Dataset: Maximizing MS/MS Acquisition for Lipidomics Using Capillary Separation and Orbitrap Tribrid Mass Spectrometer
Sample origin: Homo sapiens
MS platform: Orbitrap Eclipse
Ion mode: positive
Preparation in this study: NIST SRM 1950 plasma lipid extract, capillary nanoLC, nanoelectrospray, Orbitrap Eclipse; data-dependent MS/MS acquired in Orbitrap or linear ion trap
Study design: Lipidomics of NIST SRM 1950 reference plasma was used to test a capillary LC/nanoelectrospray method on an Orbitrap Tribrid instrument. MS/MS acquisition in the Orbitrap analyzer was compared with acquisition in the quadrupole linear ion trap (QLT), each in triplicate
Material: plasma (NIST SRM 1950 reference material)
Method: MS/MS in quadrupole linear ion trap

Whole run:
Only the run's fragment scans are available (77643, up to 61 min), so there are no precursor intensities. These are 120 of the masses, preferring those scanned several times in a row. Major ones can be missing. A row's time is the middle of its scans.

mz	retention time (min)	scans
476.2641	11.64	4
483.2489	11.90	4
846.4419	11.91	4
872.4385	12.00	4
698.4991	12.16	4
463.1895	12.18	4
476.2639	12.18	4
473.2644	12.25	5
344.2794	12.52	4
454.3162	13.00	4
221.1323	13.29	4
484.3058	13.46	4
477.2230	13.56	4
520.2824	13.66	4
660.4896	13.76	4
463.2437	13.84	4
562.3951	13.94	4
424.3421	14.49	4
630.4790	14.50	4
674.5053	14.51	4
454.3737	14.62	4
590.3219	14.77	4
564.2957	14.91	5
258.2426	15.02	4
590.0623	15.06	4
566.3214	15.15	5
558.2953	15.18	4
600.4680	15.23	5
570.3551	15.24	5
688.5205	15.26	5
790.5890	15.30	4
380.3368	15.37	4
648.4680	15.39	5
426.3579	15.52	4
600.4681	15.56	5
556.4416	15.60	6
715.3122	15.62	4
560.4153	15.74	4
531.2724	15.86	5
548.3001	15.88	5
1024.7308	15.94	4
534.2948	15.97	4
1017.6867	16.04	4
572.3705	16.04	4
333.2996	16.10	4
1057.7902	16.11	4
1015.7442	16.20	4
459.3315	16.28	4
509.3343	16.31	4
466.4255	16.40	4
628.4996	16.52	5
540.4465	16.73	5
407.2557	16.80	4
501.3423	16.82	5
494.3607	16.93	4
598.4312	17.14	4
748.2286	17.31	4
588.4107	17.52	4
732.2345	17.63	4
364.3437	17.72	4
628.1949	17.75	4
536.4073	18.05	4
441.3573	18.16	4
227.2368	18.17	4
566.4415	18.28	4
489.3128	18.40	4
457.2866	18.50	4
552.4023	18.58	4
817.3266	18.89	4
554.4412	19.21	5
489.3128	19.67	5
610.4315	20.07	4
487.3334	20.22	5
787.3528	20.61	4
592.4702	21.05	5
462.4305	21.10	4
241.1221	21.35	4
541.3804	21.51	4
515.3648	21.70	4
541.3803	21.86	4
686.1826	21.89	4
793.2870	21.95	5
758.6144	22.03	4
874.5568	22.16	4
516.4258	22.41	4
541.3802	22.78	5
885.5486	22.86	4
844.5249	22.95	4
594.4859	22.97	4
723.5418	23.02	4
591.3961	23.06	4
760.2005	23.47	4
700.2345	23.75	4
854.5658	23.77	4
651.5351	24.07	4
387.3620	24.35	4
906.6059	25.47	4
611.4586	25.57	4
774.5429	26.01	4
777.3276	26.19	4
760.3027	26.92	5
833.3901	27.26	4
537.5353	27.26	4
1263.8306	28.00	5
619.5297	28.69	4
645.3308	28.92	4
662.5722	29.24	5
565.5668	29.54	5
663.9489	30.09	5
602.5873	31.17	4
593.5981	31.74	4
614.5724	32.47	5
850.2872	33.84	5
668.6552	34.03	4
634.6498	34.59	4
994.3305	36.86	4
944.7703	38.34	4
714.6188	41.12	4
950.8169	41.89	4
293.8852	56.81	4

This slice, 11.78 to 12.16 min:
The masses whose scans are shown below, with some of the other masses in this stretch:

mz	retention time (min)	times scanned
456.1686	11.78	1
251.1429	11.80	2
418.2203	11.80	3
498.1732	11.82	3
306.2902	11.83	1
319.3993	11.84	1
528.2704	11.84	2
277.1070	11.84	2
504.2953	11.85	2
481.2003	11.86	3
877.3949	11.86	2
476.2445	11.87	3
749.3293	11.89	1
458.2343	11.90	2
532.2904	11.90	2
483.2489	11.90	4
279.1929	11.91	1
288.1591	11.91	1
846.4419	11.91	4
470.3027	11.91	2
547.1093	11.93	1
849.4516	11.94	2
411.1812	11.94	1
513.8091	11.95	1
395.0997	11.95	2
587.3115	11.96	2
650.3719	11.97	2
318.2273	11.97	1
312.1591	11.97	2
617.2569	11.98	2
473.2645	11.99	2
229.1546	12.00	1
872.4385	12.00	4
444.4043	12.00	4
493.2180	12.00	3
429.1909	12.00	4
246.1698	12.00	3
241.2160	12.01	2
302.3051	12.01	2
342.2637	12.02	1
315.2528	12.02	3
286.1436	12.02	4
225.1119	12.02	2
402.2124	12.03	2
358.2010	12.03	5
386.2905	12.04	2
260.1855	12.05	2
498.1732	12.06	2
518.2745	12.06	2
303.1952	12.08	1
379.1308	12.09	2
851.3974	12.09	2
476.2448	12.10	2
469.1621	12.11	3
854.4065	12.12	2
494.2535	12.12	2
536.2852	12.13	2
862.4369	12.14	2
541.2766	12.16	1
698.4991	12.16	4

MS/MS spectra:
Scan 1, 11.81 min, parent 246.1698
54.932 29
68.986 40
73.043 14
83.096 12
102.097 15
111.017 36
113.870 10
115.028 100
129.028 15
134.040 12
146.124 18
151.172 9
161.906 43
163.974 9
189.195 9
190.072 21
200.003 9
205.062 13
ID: Ion formula probably C12H24NO4+. Some main peaks are unassigned, so the spectrum may be mixed.

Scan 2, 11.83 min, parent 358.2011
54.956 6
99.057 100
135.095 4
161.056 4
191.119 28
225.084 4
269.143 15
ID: The ion is C21H28NO4+. A better scan would help confirm this. Some main peaks are unassigned, so the spectrum may be mixed.

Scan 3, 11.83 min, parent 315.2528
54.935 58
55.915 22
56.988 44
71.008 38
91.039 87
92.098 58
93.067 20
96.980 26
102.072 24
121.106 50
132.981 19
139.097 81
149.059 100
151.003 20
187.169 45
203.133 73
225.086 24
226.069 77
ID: Ion C18H35O4+, likely [M+H]+ of C18H34O4; structure open. Some main peaks are unassigned, so the spectrum may be mixed.

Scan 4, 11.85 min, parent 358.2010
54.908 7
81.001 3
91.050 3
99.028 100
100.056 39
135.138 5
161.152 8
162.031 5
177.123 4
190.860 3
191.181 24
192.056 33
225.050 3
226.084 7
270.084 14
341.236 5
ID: Ion formula probably C21H28NO4+. Some main peaks are unassigned, so the spectrum may be mixed.

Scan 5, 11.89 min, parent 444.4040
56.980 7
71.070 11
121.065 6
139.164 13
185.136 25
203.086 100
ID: The ion is C26H54NO4+. A better scan would help confirm this.

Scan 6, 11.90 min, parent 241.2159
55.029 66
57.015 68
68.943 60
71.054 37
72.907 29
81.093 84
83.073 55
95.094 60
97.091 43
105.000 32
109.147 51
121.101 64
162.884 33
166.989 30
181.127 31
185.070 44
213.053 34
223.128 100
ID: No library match. Formula: undetermined.

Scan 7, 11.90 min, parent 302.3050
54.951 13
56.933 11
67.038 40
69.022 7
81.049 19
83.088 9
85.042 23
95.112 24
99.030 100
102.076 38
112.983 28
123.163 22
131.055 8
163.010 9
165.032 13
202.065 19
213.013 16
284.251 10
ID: Ion formula probably C18H40NO2+. Some main peaks are unassigned, so the spectrum may be mixed.

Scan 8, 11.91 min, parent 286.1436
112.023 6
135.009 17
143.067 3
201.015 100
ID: Ion formula probably C17H20NO3+. A better scan would help confirm this. Some main peaks are unassigned, so the spectrum may be mixed.

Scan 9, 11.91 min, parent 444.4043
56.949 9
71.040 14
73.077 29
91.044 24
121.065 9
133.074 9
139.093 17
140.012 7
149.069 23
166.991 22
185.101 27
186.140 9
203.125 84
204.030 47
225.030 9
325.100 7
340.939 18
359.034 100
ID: Ion formula probably C26H54NO4+. Some main peaks are unassigned, so the spectrum may be mixed.

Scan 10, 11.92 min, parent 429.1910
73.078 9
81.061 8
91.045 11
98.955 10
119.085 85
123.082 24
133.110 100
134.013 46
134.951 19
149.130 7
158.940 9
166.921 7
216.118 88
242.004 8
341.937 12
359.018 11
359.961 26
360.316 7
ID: Ion formula probably C24H29O7+. Another ion of the same compound would help confirm this. Some main peaks are unassigned, so the spectrum may be mixed.

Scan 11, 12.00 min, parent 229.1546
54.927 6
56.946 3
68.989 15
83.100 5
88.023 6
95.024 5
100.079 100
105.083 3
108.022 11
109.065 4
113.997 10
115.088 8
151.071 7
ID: Ion formula probably C11H21N2O3+. A better scan would help confirm this. Some main peaks are unassigned, so the spectrum may be mixed.

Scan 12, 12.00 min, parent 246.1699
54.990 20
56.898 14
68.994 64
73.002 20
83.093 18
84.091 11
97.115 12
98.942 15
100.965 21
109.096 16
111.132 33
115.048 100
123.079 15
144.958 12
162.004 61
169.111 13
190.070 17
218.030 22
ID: Ion formula probably C12H24NO4+. Some main peaks are unassigned, so the spectrum may be mixed.

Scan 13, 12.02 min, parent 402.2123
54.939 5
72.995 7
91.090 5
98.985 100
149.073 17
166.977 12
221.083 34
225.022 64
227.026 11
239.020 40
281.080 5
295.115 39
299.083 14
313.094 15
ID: Reads as siloxane background ion. A better scan would help confirm this. Confidence 0.93.

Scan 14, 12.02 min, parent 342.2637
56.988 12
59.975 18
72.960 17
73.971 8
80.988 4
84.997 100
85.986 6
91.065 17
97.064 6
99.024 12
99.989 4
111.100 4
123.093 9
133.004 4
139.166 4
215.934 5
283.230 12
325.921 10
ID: The ion is C19H36NO4+. A better scan would help confirm this. Some main peaks are unassigned, so the spectrum may be mixed.

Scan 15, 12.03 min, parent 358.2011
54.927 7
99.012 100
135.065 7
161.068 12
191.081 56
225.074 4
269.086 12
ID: Ion formula probably C21H28NO4+. Some main peaks are unassigned, so the spectrum may be mixed.

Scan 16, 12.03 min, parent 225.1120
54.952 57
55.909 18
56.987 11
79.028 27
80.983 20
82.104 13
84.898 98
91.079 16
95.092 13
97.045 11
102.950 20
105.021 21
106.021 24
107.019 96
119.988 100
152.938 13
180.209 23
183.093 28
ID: The ion is C12H17O4+. A better scan would help confirm this. Some main peaks are unassigned, so the spectrum may be mixed.

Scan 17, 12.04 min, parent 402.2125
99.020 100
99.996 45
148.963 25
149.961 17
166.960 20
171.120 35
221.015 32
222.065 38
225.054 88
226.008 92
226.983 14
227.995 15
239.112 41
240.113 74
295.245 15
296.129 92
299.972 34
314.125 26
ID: Reads as siloxane background ion. A better scan would help confirm this. Confidence 0.93.

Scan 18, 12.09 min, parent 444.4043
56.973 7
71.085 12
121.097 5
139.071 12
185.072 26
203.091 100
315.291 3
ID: The ion is C26H54NO4+. A better scan would help confirm this. Some main peaks are unassigned, so the spectrum may be mixed.

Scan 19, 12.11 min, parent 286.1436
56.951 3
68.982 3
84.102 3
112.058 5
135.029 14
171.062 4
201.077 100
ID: Ion formula probably C17H20NO3+. Confidence 0.74.
Annotated peaks: 201.077: C12H11NO2+•

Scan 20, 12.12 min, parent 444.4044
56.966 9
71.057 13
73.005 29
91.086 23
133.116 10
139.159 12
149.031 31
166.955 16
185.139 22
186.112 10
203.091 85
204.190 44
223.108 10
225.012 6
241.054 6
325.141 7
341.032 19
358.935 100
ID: The ion is C26H54NO4+. A better scan would help confirm this. Some main peaks are unassigned, so the spectrum may be mixed.

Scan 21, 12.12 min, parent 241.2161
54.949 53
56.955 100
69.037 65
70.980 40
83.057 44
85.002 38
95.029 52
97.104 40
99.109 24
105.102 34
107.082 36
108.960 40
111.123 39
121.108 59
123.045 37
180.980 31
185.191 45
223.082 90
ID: Ion formula probably C15H29O2+. Some main peaks are unassigned, so the spectrum may be mixed.

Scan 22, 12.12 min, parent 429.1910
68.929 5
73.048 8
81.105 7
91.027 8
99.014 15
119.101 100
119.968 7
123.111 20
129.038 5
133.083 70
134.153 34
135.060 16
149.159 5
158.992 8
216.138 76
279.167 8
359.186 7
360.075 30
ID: Ion formula probably C24H29O7+. Another ion of the same compound would help confirm this. Some main peaks are unassigned, so the spectrum may be mixed.

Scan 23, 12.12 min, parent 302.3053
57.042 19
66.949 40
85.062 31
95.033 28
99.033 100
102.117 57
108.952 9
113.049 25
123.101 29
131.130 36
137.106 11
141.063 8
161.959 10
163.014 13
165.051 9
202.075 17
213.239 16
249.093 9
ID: Ion formula probably C18H40NO2+. Some main peaks are unassigned, so the spectrum may be mixed.

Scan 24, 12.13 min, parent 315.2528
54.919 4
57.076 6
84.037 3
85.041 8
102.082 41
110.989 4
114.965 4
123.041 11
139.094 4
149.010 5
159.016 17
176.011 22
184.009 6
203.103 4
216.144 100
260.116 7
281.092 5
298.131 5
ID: Ion formula probably C18H35O4+. A better scan would help confirm this. Some main peaks are unassigned, so the spectrum may be mixed.

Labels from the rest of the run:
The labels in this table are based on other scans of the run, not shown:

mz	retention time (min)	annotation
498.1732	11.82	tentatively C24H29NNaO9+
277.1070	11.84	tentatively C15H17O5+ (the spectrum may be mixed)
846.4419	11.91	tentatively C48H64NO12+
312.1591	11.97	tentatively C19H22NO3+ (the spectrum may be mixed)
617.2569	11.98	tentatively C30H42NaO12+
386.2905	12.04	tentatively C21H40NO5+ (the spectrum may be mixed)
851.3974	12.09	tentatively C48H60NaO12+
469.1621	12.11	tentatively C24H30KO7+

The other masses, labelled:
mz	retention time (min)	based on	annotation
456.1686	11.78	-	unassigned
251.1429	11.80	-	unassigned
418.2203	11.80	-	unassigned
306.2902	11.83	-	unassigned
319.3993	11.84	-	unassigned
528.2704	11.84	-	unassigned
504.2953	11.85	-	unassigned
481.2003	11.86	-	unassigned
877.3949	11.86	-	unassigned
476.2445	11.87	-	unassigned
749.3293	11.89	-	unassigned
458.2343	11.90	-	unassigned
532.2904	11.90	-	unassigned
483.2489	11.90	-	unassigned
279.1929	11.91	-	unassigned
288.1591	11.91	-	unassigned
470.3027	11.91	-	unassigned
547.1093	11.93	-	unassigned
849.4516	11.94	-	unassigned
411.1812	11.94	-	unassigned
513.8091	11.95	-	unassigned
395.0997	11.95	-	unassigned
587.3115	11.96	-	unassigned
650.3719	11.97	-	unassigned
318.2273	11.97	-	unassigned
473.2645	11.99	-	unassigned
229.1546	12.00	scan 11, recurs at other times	tentatively C11H21N2O3+ (the spectrum may be mixed) (perhaps background, or a peak's tail)
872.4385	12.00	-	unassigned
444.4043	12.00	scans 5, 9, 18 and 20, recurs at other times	probably C26H54NO4+ (perhaps background, or a peak's tail)
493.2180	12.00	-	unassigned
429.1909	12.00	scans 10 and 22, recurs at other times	tentatively C24H29O7+ (the spectrum may be mixed) (perhaps background, or a peak's tail)
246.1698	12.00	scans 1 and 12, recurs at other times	tentatively C12H24NO4+ (the spectrum may be mixed) (perhaps background, or a peak's tail)
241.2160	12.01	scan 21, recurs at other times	tentatively C15H29O2+ (the spectrum may be mixed) (perhaps background, or a peak's tail)
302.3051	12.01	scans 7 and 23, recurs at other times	tentatively C18H40NO2+ (the spectrum may be mixed) (perhaps background, or a peak's tail)
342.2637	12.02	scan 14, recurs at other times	probably C19H36NO4+ (the spectrum may be mixed) (perhaps background, or a peak's tail)
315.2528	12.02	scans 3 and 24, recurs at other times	probably C18H34O4 [M+H]+ (the spectrum may be mixed) (perhaps background, or a peak's tail)
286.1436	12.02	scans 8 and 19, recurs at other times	tentatively C17H20NO3+ (the spectrum may be mixed) (perhaps background, or a peak's tail)
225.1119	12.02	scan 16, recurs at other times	probably C12H17O4+ (the spectrum may be mixed) (perhaps background, or a peak's tail)
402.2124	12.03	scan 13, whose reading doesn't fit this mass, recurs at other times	unassigned (perhaps background, or a peak's tail)
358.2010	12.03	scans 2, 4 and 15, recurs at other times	probably C21H28NO4+ (the spectrum may be mixed) (perhaps background, or a peak's tail)
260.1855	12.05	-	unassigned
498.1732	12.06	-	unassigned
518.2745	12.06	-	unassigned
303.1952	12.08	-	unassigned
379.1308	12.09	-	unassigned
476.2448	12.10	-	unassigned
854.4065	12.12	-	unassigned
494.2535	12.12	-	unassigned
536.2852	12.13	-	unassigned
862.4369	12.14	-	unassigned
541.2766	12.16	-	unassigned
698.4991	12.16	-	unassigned